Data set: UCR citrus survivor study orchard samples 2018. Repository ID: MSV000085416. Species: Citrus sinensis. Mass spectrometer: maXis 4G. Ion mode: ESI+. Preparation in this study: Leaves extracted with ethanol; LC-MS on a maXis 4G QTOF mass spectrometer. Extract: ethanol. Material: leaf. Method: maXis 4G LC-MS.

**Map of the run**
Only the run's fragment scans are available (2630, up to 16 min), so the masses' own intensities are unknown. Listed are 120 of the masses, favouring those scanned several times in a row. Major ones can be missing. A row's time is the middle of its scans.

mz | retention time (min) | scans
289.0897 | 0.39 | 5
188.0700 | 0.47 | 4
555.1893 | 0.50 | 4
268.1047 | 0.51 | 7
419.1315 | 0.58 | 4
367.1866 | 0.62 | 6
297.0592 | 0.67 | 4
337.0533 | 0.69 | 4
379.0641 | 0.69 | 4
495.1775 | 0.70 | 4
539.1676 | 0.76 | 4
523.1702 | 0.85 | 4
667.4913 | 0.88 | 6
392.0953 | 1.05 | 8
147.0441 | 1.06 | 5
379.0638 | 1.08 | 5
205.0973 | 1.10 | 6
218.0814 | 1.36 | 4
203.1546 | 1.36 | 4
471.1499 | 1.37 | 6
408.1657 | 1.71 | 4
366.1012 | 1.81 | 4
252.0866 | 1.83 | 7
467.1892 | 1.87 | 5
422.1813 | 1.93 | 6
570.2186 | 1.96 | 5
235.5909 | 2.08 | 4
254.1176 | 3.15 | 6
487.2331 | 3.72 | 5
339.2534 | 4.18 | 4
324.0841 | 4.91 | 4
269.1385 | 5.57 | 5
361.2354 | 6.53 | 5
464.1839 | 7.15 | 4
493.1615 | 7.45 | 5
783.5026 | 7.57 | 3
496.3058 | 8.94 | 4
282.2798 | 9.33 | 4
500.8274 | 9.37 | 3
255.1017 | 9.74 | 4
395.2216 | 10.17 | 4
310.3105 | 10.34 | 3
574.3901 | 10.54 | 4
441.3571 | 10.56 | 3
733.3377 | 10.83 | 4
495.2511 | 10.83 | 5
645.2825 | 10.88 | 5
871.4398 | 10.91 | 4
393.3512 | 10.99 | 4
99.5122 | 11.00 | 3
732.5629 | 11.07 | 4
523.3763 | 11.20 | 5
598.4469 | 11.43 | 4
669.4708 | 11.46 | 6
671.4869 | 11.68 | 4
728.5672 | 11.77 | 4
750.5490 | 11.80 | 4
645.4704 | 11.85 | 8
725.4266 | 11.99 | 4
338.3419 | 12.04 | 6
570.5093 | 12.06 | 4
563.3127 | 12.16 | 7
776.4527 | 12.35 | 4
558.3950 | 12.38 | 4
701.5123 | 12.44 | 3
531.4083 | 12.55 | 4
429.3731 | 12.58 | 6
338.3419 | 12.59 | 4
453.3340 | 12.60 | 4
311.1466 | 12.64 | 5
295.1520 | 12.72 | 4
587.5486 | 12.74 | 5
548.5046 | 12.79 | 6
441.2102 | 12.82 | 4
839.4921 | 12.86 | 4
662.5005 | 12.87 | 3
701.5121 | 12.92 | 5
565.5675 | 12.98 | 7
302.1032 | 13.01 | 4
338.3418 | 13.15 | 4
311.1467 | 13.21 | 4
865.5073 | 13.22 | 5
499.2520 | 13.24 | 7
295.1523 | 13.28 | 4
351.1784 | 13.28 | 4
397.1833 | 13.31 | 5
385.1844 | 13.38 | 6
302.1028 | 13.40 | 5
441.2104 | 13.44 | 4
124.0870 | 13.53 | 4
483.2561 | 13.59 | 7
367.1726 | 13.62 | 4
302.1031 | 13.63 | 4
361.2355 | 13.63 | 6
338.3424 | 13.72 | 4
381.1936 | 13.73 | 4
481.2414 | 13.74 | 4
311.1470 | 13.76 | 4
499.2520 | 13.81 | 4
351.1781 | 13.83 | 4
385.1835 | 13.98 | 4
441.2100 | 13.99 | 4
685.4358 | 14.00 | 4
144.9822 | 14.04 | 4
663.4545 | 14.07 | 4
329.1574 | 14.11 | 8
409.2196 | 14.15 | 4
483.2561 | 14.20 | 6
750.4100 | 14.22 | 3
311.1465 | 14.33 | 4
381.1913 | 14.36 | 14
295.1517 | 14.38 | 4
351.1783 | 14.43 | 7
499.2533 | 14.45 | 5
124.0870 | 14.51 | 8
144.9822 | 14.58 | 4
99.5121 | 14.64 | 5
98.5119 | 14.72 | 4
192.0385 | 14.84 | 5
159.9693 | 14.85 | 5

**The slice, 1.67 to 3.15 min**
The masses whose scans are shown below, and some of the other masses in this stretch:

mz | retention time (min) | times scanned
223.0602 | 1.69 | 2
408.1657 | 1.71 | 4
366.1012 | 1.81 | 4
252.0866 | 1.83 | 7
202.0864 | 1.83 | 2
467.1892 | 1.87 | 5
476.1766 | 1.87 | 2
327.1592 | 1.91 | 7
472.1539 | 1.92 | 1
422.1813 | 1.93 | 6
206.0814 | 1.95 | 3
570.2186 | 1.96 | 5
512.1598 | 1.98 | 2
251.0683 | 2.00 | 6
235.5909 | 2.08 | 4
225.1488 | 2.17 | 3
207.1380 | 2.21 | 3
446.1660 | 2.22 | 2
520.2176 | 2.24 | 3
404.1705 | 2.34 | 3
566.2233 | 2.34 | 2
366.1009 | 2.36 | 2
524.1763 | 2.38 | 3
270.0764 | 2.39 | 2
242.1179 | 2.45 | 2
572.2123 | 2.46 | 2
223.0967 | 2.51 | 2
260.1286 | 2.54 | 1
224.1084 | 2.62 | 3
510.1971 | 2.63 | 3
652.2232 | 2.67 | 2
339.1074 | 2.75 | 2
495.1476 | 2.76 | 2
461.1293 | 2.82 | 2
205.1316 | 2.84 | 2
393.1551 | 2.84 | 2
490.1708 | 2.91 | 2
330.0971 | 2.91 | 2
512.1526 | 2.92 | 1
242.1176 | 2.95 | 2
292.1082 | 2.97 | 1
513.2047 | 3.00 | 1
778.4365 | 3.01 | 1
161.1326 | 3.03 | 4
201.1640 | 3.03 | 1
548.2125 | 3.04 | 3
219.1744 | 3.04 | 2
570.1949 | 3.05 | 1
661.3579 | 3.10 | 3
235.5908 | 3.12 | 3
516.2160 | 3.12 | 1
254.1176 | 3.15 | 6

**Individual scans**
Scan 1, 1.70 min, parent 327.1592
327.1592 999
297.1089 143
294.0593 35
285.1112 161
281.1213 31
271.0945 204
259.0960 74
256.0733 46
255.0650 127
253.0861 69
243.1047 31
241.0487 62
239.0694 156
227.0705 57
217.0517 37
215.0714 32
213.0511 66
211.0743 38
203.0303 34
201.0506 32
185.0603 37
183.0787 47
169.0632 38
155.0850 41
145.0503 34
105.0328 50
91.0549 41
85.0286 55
Likely formula C20H22O4 ([M+H]+, ion C20H23O4+). Confidence 0.93.
Ranked candidates for C20H22O4 [M+H]+:
0.09 C=CC(C)(C)c1c(OC)c2c(c3ccc(=O)oc13)OC(C)(C)C=C2
0.08 Dentatin, C=CC(C)(C)c1c2c(c(OC)c3ccc(=O)oc13)C=CC(C)(C)O2
0.83 something else
Annotated peaks:
m/z 85.0286 C4H5O2+
m/z 91.0549 C7H7+
m/z 105.0328 C7H5O+
m/z 145.0503 C6H9O4+ loss of C14H14
m/z 155.0850 C12H11+ loss of C8H12O4
m/z 185.0603 C12H9O2+ loss of C8H14O2
m/z 211.0743 C14H11O2+ loss of C6H12O2
m/z 227.0705 C14H11O3+ loss of C6H12O
m/z 239.0694 C15H11O3+ loss of C5H12O
m/z 241.0487 C14H9O4+ loss of C6H14
m/z 253.0861 C16H13O3+ loss of C4H10O
m/z 255.0650 C15H11O4+ loss of C5H12
m/z 256.0733 C15H12O4+•
m/z 259.0960 C15H15O4+ loss of C5H8
m/z 285.1112 C17H17O4+ loss of C3H6
m/z 327.1592 precursor

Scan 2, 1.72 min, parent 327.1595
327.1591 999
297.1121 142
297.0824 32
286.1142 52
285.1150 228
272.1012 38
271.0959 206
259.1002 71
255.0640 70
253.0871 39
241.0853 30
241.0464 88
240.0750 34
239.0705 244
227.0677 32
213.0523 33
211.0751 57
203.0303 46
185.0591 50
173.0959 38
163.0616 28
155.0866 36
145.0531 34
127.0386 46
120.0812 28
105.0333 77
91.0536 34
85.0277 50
Neutral losses: C4H8 to 271.0959. Low-mass fragments fit 120.0812 C8H10N+, 91.0536 C7H7+, 85.0277 C4H5O2+.

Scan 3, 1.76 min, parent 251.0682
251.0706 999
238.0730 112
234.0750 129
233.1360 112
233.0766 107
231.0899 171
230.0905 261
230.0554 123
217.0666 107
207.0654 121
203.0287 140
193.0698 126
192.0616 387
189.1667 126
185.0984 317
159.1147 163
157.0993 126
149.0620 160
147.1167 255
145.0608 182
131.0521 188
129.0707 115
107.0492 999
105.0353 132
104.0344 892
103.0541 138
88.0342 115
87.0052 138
Low-mass fragments fit 145.0608 C5H9N2O3+, 107.0492 C7H7O+, 104.0344 C3H6NO3+, 103.0541 C8H7+.

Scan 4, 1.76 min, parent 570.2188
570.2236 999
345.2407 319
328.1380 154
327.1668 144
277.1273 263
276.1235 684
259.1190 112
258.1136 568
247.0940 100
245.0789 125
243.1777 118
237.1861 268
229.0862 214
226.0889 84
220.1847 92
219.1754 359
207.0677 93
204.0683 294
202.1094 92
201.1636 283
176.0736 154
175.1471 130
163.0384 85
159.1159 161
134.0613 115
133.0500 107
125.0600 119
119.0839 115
Low-mass fragments fit 125.0600 C7H9O2+.

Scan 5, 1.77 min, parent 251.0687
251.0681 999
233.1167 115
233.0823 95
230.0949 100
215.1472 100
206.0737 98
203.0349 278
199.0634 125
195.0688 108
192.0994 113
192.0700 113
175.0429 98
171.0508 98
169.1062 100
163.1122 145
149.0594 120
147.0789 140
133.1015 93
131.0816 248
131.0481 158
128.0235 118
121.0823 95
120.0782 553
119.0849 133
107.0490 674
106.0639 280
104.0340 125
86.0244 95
Low-mass fragments fit 131.0816 C5H11N2O2+, 107.0490 C7H7O+, 104.0340 C3H6NO3+, 86.0244 C3H4NO2+.

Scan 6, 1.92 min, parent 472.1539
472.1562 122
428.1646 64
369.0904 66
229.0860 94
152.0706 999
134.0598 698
Low-mass fragments fit 152.0706 C8H10NO2+. Tentative formulas, best first: C23H26N3O6S+, score 0.49.

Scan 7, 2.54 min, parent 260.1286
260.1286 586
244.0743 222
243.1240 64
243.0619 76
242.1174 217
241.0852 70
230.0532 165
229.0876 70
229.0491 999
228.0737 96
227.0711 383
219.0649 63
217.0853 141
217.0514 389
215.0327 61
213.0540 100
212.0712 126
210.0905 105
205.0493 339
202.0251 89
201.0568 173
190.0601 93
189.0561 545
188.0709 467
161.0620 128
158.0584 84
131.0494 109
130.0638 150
Ion formula probably C15H18NO3+.

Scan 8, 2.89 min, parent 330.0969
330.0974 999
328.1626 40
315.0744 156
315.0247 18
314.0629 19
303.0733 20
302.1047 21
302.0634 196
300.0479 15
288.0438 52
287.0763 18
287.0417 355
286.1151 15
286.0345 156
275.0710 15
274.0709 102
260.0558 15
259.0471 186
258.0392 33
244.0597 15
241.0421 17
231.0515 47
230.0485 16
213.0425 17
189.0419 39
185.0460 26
Likely formula C17H15NO6 ([M+H]+, ion C17H16NO6+). Confidence 0.96.
Annotated peaks:
m/z 189.0419 C10H7NO3+•
m/z 231.0515 C12H9NO4+•
m/z 244.0597 C13H10NO4+ loss of C4H6O2
m/z 258.0392 C13H8NO5+ loss of C4H8O
m/z 259.0471 C13H9NO5+•
m/z 260.0558 C13H10NO5+ loss of C4H6O
m/z 274.0709 C14H12NO5+ loss of C3H4O
m/z 286.0345 C14H8NO6+ loss of C3H8
m/z 287.0417 C14H9NO6+•
m/z 315.0744 C16H13NO6+•
m/z 330.0974 precursor

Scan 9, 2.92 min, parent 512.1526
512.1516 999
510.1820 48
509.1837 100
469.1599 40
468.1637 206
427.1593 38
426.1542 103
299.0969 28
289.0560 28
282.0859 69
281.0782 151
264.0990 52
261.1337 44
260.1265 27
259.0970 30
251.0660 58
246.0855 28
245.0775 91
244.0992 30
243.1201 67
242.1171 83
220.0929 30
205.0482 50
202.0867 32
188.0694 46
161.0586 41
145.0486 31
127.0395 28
Likely formula C24H27NO10 ([M+Na]+, ion C24H27NNaO10+). This scan alone may not settle the call. Confidence 0.77.
Annotated peaks:
m/z 127.0395 C6H7O3+
m/z 145.0486 C6H9O4+
m/z 202.0867 C12H12NO2+
m/z 242.1171 C15H16NO2+
m/z 243.1201 C10H20NaO5+
m/z 245.0775 C12H14NaO4+
m/z 246.0855 C12H15NaO4+•
m/z 259.0970 C15H15O4+
m/z 260.1265 C13H19NNaO3+
m/z 261.1337 C12H21O6+
m/z 264.0990 C15H15NNaO2+
m/z 281.0782 C15H14NaO4+
m/z 282.0859 C15H15NaO4+•
m/z 289.0560 C11H13O9+
m/z 299.0969 C10H19O10+
m/z 426.1542 C23H24NO7+ loss of CH3NaO3
m/z 468.1637 C23H27NNaO8+ loss of CO2
m/z 512.1516 precursor

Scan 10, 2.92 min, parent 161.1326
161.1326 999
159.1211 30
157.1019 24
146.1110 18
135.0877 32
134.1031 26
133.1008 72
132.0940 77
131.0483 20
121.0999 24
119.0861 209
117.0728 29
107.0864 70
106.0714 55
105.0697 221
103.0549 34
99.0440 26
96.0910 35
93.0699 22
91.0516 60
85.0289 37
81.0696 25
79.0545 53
Composition C12H17+; not identified further. This scan alone may not settle the call. Confidence 0.98.
Annotated peaks:
m/z 79.0545 C6H7+ loss of C6H10
m/z 81.0696 C6H9+ loss of C6H8
m/z 93.0699 C7H9+ loss of C5H8
m/z 103.0549 C8H7+ loss of C4H10
m/z 105.0697 C8H9+ loss of C4H8
m/z 107.0864 C8H11+ loss of C4H6
m/z 119.0861 C9H11+ loss of C3H6
m/z 132.0940 C10H12+•
m/z 133.1008 C10H13+ loss of C2H4
m/z 161.1326 precursor

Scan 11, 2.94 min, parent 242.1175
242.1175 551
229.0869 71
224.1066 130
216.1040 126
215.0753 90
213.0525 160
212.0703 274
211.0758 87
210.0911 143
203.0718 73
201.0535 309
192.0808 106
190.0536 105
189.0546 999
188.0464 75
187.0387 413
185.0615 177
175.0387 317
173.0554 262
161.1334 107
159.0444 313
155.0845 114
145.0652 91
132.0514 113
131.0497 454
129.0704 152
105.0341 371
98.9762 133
Composition C15H16NO2+; not identified further.

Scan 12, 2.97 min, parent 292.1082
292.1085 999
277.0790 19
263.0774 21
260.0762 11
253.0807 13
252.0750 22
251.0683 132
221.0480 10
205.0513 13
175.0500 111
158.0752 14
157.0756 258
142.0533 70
Ion formula probably C17H14N3O2+. Confidence 0.65.
Annotated peaks:
m/z 142.0533 C9H6N2+•
m/z 157.0756 C10H9N2+ loss of C7H5NO2
m/z 175.0500 C9H7N2O2+ loss of C8H7N
m/z 251.0683 C14H9N3O2+•
m/z 292.1085 precursor

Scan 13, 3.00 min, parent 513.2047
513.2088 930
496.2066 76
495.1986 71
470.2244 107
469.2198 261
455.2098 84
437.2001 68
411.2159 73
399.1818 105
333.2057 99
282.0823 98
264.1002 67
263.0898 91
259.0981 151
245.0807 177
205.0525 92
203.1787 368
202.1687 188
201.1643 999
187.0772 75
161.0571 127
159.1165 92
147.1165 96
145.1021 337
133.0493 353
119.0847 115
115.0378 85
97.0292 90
Low-mass fragments fit 159.1165 C12H15+, 147.1165 C11H15+, 119.0847 C9H11+.

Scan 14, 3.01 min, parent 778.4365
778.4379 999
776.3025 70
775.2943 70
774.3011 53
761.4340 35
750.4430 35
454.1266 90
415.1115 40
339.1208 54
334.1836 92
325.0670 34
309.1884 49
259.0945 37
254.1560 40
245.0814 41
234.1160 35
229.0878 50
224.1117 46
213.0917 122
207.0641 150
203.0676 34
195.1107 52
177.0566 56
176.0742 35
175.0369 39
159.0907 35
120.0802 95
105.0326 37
Neutral losses: CO to 750.4430. Low-mass fragments fit 120.0802 C8H10N+. Often a marker: 120.0802 (phenylalanine immonium); isomers are possible.

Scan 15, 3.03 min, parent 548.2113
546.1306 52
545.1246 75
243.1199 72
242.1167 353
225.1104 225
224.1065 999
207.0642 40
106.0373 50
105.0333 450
Ion formula probably C27H34NO11+. Another ion of the same compound would help confirm this. Confidence 0.67.
Annotated peaks:
m/z 105.0333 C7H5O+
m/z 207.0642 C11H11O4+
m/z 224.1065 C15H14NO+
m/z 242.1167 C15H16NO2+

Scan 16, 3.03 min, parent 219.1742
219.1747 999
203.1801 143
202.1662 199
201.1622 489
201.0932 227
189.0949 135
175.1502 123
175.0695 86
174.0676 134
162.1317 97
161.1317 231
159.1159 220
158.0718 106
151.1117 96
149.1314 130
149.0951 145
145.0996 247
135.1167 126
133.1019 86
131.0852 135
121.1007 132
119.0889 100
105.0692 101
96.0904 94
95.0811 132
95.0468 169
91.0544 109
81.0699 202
Composition C15H23O+; not identified further.

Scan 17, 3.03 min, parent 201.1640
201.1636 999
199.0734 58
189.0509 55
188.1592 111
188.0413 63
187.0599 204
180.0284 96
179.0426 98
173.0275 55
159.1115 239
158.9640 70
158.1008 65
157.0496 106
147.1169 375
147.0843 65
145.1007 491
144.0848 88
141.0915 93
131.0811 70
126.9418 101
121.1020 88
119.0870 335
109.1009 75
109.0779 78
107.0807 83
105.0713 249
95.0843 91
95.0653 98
Composition C15H21+; not identified further.

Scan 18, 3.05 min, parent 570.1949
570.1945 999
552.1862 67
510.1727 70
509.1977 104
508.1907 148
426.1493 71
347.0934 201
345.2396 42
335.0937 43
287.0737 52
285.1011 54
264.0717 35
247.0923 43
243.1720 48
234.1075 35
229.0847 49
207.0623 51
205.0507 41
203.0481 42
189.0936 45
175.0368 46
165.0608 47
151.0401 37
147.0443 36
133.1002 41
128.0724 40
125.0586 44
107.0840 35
Ion formula probably C27H33NNaO11+. This scan alone may not settle the call. Confidence 0.81.
Annotated peaks:
m/z 133.1002 C10H13+
m/z 147.0443 C9H7O2+
m/z 151.0401 C9H6NNa+•
m/z 175.0368 C8H8NaO3+
m/z 207.0623 C9H12NaO4+
m/z 229.0847 C14H13O3+
m/z 243.1720 C15H24NaO+
m/z 264.0717 C9H14NO8+
m/z 287.0737 C10H16NaO8+
m/z 335.0937 C11H20NaO10+
m/z 347.0934 C12H20NaO10+
m/z 426.1493 C18H27NaO10+•
m/z 510.1727 C25H29NNaO9+ loss of C2H4O2
m/z 552.1862 C27H31NNaO10+ loss of H2O

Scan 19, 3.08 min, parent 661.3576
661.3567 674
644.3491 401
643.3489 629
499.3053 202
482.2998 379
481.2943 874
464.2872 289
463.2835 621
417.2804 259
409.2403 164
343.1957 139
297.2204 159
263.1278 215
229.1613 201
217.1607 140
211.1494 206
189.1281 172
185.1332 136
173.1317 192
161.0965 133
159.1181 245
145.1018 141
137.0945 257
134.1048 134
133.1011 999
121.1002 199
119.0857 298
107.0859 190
Ion formula probably C36H53O11+. Confidence 0.82.
Annotated peaks:
m/z 107.0859 C8H11+
m/z 119.0857 C9H11+
m/z 121.1002 C9H13+
m/z 133.1011 C10H13+
m/z 145.1018 C11H13+
m/z 161.0965 C11H13O+
m/z 173.1317 C13H17+
m/z 185.1332 C14H17+
m/z 189.1281 C13H17O+
m/z 263.1278 C15H19O4+
m/z 297.2204 C21H29O+
m/z 343.1957 C14H31O9+
m/z 417.2804 C29H37O2+
m/z 463.2835 C30H39O4+ loss of C6H14O7
m/z 481.2943 C30H41O5+ loss of C6H12O6
m/z 499.3053 C30H43O6+ loss of C6H10O5
m/z 643.3489 C36H51O10+ loss of H2O
m/z 661.3567 precursor

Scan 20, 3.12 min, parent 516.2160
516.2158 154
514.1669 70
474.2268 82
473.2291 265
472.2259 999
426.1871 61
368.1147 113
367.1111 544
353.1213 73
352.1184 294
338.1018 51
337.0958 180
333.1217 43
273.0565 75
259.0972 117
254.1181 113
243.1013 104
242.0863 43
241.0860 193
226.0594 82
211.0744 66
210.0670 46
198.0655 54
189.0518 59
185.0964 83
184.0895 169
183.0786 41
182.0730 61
Neutral losses: CO2 to 472.2259. Tentative formulas, best first: C26H34N3O6S+, score 0.26.

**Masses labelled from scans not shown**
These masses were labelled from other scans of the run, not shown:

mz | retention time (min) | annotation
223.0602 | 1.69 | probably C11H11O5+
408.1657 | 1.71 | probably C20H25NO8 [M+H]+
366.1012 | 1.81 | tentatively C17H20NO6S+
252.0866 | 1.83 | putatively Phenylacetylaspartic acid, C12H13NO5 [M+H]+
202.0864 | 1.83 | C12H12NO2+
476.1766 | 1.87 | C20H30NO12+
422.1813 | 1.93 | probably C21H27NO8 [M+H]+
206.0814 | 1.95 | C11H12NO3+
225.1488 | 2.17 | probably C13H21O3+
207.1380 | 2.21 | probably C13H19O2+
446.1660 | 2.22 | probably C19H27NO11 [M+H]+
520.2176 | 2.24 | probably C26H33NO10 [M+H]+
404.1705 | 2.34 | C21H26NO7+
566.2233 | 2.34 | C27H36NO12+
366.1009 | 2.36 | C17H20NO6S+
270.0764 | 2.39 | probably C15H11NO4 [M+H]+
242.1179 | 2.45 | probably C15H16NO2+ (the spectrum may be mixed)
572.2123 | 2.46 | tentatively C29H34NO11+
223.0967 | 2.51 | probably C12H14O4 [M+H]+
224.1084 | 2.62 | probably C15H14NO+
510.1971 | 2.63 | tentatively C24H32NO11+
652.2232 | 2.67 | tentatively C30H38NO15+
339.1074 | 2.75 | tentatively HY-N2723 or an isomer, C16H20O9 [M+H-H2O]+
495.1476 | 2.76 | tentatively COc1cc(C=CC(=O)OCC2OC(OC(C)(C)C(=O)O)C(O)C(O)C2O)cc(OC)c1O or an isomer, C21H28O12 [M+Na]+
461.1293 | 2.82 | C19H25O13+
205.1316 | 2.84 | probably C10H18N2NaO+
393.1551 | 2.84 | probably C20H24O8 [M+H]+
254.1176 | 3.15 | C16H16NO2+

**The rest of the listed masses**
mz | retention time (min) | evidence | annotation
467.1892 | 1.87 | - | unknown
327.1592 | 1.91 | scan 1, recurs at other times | probably C20H22O4 [M+H]+ (perhaps background, or a peak's tail)
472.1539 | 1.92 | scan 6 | unknown
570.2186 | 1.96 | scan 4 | unknown
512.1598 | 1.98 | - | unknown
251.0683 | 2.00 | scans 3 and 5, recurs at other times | unknown (perhaps background, or a peak's tail)
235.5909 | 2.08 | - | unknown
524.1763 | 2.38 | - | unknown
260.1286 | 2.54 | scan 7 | tentatively C15H18NO3+
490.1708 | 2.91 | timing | probably [M+H]+ of the molecule that gives 512.1526 (C24H27NO10)
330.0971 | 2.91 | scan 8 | probably C17H15NO6 [M+H]+
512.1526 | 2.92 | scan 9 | probably C24H27NO10 [M+Na]+
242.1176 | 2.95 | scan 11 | probably C15H16NO2+
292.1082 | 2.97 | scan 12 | tentatively C17H14N3O2+
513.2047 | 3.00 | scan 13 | unknown
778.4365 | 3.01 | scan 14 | unknown
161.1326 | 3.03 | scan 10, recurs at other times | probably C12H17+ (perhaps background, or a peak's tail)
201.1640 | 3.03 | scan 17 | probably C15H21+
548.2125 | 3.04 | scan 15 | tentatively C27H34NO11+
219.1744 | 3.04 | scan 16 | probably C15H23O+
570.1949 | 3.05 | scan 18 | tentatively C27H33NNaO11+
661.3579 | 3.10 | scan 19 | tentatively C36H53O11+
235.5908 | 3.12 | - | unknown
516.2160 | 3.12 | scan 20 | unknown

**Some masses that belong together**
- At 2.92 min, 2 masses probably come from one molecule, C24H27NO10: 512.1526 [M+Na]+ and 490.1708 [M+H]+.